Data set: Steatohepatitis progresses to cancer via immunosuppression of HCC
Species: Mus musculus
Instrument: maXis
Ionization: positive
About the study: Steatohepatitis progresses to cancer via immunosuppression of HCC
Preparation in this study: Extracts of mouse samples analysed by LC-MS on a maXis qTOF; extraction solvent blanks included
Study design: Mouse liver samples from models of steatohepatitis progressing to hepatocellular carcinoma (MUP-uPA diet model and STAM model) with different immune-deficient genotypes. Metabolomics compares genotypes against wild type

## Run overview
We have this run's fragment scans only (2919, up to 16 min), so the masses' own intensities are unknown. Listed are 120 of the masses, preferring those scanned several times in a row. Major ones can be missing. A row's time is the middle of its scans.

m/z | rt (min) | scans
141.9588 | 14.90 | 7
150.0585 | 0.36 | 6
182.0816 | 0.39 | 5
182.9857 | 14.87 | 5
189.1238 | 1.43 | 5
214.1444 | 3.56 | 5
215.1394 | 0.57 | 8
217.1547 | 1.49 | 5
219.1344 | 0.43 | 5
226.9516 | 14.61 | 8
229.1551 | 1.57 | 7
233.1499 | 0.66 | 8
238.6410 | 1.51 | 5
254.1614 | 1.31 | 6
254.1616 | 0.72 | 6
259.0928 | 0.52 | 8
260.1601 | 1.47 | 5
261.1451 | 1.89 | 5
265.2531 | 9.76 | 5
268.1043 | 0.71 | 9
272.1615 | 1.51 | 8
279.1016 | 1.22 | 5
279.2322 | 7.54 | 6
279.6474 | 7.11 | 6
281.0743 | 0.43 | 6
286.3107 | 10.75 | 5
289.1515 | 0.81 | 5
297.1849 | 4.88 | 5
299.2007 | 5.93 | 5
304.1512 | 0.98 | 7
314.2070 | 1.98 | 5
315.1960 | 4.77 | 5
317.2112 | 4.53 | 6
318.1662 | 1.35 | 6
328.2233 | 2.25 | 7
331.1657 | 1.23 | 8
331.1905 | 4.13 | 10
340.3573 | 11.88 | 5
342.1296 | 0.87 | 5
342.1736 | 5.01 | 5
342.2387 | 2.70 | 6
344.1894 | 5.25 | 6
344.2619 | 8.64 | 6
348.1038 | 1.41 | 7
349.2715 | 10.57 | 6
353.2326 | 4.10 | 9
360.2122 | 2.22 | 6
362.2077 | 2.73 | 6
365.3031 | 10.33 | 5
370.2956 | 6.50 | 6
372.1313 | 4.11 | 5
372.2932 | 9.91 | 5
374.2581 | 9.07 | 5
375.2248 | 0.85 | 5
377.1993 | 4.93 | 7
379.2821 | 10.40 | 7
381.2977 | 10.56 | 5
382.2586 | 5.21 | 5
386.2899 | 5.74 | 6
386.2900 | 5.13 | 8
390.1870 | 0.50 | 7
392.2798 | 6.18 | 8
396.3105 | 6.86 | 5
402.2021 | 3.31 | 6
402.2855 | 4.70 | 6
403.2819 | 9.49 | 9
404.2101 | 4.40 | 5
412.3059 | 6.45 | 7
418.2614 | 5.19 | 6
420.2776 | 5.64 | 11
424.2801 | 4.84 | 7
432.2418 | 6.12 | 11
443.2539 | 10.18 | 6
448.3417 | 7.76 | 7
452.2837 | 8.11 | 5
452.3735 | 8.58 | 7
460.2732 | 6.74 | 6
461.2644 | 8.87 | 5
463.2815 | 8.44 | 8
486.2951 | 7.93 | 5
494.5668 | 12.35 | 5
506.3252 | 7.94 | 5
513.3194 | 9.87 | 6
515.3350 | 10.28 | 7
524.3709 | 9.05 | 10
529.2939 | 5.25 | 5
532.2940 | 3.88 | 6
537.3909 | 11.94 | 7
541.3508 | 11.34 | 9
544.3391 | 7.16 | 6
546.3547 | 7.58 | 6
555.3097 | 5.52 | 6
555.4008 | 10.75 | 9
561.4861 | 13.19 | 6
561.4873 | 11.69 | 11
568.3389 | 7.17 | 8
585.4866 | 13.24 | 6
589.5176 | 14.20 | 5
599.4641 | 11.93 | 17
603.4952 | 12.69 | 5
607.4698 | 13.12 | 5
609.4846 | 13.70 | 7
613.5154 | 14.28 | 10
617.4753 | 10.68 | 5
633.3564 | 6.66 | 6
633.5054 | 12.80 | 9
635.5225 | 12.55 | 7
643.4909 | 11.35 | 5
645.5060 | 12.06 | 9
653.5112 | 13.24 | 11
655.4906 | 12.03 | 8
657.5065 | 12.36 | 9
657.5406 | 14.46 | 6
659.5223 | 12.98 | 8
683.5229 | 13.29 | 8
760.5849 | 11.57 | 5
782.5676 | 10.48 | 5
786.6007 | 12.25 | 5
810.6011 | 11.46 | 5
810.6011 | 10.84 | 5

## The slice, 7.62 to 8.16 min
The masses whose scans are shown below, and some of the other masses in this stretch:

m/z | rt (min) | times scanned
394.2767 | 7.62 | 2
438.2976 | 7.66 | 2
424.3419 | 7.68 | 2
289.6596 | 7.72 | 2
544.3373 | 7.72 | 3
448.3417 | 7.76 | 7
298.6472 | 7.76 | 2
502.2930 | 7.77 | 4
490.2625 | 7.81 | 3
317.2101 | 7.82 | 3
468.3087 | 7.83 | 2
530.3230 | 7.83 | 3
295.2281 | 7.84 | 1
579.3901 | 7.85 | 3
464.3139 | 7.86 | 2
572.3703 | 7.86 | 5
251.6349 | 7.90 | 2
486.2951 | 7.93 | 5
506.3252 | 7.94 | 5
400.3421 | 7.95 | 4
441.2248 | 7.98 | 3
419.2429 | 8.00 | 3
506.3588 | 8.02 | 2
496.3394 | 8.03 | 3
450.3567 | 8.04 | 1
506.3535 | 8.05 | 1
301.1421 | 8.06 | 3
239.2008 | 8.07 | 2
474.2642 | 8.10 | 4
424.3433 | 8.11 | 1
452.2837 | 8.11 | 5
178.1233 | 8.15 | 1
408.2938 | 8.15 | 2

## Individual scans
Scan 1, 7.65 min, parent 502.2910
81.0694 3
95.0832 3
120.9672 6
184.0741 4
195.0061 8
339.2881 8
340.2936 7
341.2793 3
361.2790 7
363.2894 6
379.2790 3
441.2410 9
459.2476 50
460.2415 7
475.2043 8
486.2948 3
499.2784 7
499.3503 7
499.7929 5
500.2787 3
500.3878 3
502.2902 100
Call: The ion is C23H46NNaO7P+. Confidence 0.96. Likely class: Glycerophospholipids. This scan alone may not settle the call.
Peak formulas, by exact mass:
- 81.0694: C6H9+
- 459.2476: C21H41NaO7P+ loss of C2H5N
- 460.2415: C20H40NNaO7P+ loss of C3H6
- 502.2902: C23H46NNaO7P+ precursor

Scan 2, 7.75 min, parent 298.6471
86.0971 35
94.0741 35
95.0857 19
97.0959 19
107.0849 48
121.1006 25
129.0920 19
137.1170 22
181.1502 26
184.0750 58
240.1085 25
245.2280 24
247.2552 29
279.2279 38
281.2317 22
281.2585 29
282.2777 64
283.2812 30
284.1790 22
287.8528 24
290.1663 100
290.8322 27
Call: By mass alone: 95.0857 C7H11+, 86.0971 C5H12N+. Formula: undetermined. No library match.

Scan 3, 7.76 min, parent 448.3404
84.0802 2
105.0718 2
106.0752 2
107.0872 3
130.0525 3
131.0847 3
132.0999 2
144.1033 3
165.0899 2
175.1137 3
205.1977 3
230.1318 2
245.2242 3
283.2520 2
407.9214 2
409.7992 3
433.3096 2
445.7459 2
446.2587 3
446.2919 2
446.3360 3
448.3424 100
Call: The ion is C27H46NO4+. This scan alone may not settle the call.

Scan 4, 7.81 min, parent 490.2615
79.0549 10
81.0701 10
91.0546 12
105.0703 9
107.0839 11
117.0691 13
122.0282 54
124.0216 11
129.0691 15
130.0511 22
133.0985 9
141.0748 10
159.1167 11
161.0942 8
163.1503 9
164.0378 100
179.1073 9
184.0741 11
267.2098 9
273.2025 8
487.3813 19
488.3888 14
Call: Best ion formula, uncertain: C27H40NO5S+. Confidence 0.58.
Peak formulas, by exact mass:
- 79.0549: C6H7+
- 81.0701: C6H9+
- 91.0546: C7H7+
- 105.0703: C8H9+
- 117.0691: C9H9+
- 124.0216: C6H6NS+
- 129.0691: C10H9+
- 159.1167: C12H15+
- 164.0378: C5H10NO3S+
- 179.1073: C11H15O2+
- 267.2098: C20H27+
Candidates for C27H36O5S [M+NH4]+, with the chance of each:
- CCCCCC=CCC=CC=CC=CC(Sc1ccc(C(=O)O)cc1)C(O)CCCC(=O)O 11%
- none of these 89%

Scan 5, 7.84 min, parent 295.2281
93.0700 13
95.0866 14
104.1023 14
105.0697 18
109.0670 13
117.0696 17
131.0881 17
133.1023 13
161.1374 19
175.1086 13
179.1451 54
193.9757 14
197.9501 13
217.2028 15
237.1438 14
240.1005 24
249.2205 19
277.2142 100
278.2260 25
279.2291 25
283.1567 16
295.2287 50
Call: Best ion formula, uncertain: C18H31O3+. Much of the strong signal is not assigned to this ion.

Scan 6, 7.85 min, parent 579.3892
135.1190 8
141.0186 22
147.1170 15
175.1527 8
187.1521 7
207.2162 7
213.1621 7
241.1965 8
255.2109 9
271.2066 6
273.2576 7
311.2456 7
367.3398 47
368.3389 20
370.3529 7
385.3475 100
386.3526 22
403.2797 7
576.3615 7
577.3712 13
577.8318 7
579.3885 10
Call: Ion C33H55O8+, likely [M+H]+ of C33H54O8; structure open. Confidence 0.72. Likely class: Steroids and steroid derivatives.
Peak formulas, by exact mass:
- 141.0186: C6H5O4+
- 147.1170: C11H15+
- 241.1965: C18H25+
- 255.2109: C19H27+
- 271.2066: C19H27O+
- 273.2576: C20H33+
- 385.3475: C27H45O+
- 579.3885: C33H55O8+ precursor

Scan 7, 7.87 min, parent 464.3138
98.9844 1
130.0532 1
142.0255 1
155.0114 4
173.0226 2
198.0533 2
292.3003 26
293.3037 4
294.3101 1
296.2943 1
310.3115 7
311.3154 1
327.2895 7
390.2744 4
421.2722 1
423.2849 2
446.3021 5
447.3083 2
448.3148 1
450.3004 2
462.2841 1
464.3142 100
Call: A weak lead: LPE O-18:2, C23H46NO6P, [M+H]+. Confidence 0.56.
Peak formulas, by exact mass:
- 142.0255: C2H9NO4P+
- 155.0114: C3H8O5P+
- 198.0533: C5H13NO5P+
- 292.3003: C20H38N+
- 296.2943: C19H38NO+
- 310.3115: C20H40NO+
- 327.2895: C20H39O3+
- 390.2744: C20H41NO4P+ loss of C3H6O2
- 423.2849: C21H44O6P+ loss of C2H3N
- 446.3021: C23H45NO5P+ loss of H2O
- 450.3004: C22H45NO6P+ loss of CH2
- 464.3142: C23H47NO6P+ precursor

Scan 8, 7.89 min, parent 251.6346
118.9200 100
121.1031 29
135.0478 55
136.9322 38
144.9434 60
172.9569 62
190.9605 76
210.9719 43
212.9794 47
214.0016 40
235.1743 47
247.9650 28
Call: Likely inorganic or metal-containing ion. This scan alone may not settle the call. Confidence 0.76.

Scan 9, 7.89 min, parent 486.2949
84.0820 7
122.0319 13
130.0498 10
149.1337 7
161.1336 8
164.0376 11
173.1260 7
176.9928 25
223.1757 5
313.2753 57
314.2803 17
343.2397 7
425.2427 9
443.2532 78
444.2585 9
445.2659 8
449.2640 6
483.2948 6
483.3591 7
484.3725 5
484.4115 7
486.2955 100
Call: Elutes with scan 7, and the two masses fit one molecule, C23H46NO6P, as [M+H]+ there and [M+Na]+ here. A weak lead: LPE O-18:2, C23H46NO6P, [M+Na]+. Confidence 0.58.
Peak formulas, by exact mass:
- 130.0498: C5H8NO3+
- 161.1336: C12H17+
- 176.9928: C3H7NaO5P+
- 313.2753: C19H37O3+
- 343.2397: C19H36O3P+
- 425.2427: C21H39NaO5P+ loss of C2H7NO
- 443.2532: C21H41NaO6P+ loss of C2H5N
- 445.2659: C21H43NaO6P+ loss of C2H3N
- 486.2955: C23H46NNaO6P+ precursor

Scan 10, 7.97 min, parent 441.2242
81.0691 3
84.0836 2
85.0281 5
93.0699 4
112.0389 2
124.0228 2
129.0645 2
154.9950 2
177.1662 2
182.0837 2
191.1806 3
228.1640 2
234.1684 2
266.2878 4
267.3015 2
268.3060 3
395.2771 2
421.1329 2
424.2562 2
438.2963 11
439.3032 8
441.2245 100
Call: Best ion formula, uncertain: C24H34NaO6+. This scan alone may not settle the call.

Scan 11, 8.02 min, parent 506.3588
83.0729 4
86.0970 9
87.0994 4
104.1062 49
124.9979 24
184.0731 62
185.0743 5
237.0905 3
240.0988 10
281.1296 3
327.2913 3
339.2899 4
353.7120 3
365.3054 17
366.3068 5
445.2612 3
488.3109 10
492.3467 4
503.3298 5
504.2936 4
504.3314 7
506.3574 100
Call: Probably LPC O-18:2, C26H52NO6P, as [M+H]+. Confidence 0.87.
Peak formulas, by exact mass:
- 86.0970: C5H12N+
- 104.1062: C5H14NO+
- 184.0731: C5H15NO4P+
- 240.0988: C8H19NO5P+
- 339.2899: C21H39O3+
- 365.3054: C23H41O3+
- 492.3467: C25H51NO6P+ loss of CH2
- 506.3574: C26H53NO6P+ precursor

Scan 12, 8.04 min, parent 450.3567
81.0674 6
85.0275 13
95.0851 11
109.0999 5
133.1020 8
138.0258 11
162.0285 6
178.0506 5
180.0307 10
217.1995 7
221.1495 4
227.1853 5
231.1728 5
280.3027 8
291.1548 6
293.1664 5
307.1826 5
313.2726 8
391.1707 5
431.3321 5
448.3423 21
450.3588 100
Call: Best ion formula, uncertain: C27H48NO4+.

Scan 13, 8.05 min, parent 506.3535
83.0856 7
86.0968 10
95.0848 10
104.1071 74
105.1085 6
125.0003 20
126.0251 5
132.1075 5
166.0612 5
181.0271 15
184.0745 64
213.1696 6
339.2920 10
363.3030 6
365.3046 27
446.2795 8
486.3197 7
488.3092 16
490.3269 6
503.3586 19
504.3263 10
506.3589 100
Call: By mass alone: 104.1071 C5H14NO+, 86.0968 C5H12N+, 83.0856 C6H11+. Often a marker: 104.1071 (choline); isomers are possible. Formula: undetermined. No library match.

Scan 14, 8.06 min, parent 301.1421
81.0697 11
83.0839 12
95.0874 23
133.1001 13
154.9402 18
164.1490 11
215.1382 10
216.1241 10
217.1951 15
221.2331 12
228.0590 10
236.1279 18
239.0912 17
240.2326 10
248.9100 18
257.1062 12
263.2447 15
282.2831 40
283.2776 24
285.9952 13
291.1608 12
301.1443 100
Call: By mass alone: 81.0697 C6H9+. Formula: undetermined. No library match.

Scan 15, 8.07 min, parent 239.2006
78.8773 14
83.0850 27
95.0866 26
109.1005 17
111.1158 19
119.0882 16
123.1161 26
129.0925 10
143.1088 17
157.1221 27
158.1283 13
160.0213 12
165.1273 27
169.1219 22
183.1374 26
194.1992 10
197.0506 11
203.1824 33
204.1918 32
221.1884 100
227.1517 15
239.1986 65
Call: Ion C15H27O2+, likely [M+H]+ of C15H26O2; structure open. Confidence 0.70.
Peak formulas, by exact mass:
- 83.0850: C6H11+
- 95.0866: C7H11+
- 109.1005: C8H13+
- 111.1158: C8H15+
- 123.1161: C9H15+
- 157.1221: C9H17O2+ loss of C6H10
- 165.1273: C11H17O+ loss of C4H10O
- 169.1219: C10H17O2+ loss of C5H10
- 183.1374: C11H19O2+ loss of C4H8
- 221.1884: C15H25O+ loss of H2O
- 239.1986: C15H27O2+ precursor

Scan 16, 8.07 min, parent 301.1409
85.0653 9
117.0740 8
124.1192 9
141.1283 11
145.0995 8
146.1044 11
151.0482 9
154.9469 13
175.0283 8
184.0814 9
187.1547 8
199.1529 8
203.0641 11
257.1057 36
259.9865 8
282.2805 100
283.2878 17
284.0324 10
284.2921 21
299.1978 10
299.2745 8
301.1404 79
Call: Best ion formula, uncertain: C16H22NaO4+. This scan alone may not settle the call. Much of the strong signal is not assigned to this ion.

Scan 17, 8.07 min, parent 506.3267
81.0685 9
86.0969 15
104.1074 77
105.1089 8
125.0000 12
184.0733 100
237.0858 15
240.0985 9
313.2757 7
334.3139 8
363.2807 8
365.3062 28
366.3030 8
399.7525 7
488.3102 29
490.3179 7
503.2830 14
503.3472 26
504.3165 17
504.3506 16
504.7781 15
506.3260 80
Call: Best ion formula, uncertain: C25H49NO7P+. Confidence 0.81. Likely class: Glycerophospholipids.
Peak formulas, by exact mass:
- 86.0969: C5H12N+
- 104.1074: C5H14NO+
- 125.0000: C2H6O4P+
- 184.0733: C5H15NO4P+
- 240.0985: C8H19NO5P+
- 365.3062: C23H41O3+
- 488.3102: C25H47NO6P+ loss of H2O
- 506.3260: C25H49NO7P+ precursor

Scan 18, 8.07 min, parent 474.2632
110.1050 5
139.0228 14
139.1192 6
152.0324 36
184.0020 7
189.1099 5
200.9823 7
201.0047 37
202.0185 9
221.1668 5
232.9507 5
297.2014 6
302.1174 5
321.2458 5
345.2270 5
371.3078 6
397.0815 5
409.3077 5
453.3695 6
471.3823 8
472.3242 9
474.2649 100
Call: Best ion formula, uncertain: C25H41NNaO4S+. This scan alone may not settle the call.

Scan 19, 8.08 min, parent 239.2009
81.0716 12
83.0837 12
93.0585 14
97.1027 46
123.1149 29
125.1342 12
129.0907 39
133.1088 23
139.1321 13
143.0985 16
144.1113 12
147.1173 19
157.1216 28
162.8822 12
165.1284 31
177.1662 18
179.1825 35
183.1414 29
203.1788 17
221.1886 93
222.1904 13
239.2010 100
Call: The ion is C15H27O2+.

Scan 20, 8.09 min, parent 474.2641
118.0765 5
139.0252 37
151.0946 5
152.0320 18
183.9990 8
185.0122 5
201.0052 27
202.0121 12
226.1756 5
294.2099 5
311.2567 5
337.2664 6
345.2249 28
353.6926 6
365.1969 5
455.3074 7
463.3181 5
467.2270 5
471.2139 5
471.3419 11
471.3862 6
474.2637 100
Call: Best ion formula, uncertain: C25H41NNaO4S+.

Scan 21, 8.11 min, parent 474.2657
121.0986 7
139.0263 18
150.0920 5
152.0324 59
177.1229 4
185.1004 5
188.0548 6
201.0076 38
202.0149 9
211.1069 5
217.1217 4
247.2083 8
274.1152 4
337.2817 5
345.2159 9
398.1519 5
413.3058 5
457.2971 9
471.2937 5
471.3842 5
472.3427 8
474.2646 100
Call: Ion C25H41NNaO4S+, likely [M+Na]+ of C25H41NO4S; structure open. Confidence 0.76. Likely class: Prenol lipids. This scan alone may not settle the call.
Peak formulas, by exact mass:
- 139.0263: C6H5NO3+•
- 150.0920: C9H12NO+
- 152.0324: C5H7NNaO3+
- 185.1004: C10H17OS+
- 202.0149: C5H9NNaO4S+
- 217.1217: C14H17O2+
- 247.2083: C14H31OS+
- 474.2646: C25H41NNaO4S+ precursor
Candidates for C25H41NO4S [M+Na]+, with the chance of each:
- CC(=O)NC(CS(=O)CC=C(C)CCC=C(C)CCC=C(C)CCC=C(C)C)C(=O)O 35%
- none of these 65%

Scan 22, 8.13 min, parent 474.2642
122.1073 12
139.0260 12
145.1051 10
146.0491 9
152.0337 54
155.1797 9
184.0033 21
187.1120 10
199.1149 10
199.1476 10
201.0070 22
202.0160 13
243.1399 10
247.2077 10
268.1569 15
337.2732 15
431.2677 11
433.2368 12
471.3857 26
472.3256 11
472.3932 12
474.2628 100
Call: Ion C25H41NNaO4S+, likely [M+Na]+ of C25H41NO4S; structure open. This scan alone may not settle the call. Confidence 0.77.
Peak formulas, by exact mass:
- 139.0260: C6H5NO3+•
- 145.1051: C8H17S+
- 152.0337: C7H6NO3+
- 155.1797: C11H23+
- 187.1120: C13H15O+
- 199.1149: C11H19OS+
- 199.1476: C15H19+
- 202.0160: C7H8NO4S+
- 247.2077: C14H31OS+
- 268.1569: C11H26NO4S+
- 433.2368: C23H38NaO4S+ loss of C2H3N
- 474.2628: C25H41NNaO4S+ precursor
Candidates for C25H41NO4S [M+Na]+, with the chance of each:
- CC(=O)NC(CS(=O)CC=C(C)CCC=C(C)CCC=C(C)CCC=C(C)C)C(=O)O 35%
- none of these 65%

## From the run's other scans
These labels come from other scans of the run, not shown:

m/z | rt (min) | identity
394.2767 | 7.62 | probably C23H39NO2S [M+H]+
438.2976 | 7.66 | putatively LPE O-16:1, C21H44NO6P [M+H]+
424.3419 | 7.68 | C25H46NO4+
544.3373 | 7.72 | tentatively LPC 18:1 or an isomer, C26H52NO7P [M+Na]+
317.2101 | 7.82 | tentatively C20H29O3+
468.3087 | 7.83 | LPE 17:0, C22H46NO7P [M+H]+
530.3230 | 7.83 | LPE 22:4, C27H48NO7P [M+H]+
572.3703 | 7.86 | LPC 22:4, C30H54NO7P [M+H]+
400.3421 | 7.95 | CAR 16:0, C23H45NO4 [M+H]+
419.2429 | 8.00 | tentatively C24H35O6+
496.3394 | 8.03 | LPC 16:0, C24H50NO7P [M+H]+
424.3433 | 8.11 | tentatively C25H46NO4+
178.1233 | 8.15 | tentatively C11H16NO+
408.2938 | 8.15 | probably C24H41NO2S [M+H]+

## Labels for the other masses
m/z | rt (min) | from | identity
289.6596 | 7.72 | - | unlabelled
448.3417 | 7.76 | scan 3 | probably C27H46NO4+
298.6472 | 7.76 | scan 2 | unlabelled
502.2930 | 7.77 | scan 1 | probably C23H46NNaO7P+
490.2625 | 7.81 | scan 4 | tentatively C27H40NO5S+
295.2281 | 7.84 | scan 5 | tentatively C18H31O3+ (the spectrum may be mixed)
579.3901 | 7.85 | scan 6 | probably C33H54O8 [M+H]+
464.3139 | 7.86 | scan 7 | tentatively LPE O-18:2, C23H46NO6P [M+H]+
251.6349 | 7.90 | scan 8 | probably an inorganic or metal-containing ion
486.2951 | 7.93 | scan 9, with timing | probably [M+Na]+ of the molecule that gives 464.3139 (tentatively LPE O-18:2)
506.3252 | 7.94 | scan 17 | tentatively C25H49NO7P+
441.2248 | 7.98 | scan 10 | tentatively C24H34NaO6+
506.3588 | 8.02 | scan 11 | likely LPC O-18:2, C26H52NO6P [M+H]+
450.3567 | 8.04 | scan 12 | tentatively C27H48NO4+
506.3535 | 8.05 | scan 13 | unlabelled
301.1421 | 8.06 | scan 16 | tentatively C16H22NaO4+ (the spectrum may be mixed)
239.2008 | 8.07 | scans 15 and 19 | probably C15H26O2 [M+H]+
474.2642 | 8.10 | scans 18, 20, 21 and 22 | probably C25H41NO4S [M+Na]+
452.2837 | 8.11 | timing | probably [M+H]+ of the molecule that gives 474.2642 (C25H41NO4S)

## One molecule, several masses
- At 7.86 min, 2 masses probably come from one molecule, tentatively LPE O-18:2 (C23H46NO6P): 464.3139 [M+H]+ and 486.2951 [M+Na]+.
- At 8.10 min, 2 masses probably come from one molecule, C25H41NO4S: 474.2642 [M+Na]+ and 452.2837 [M+H]+.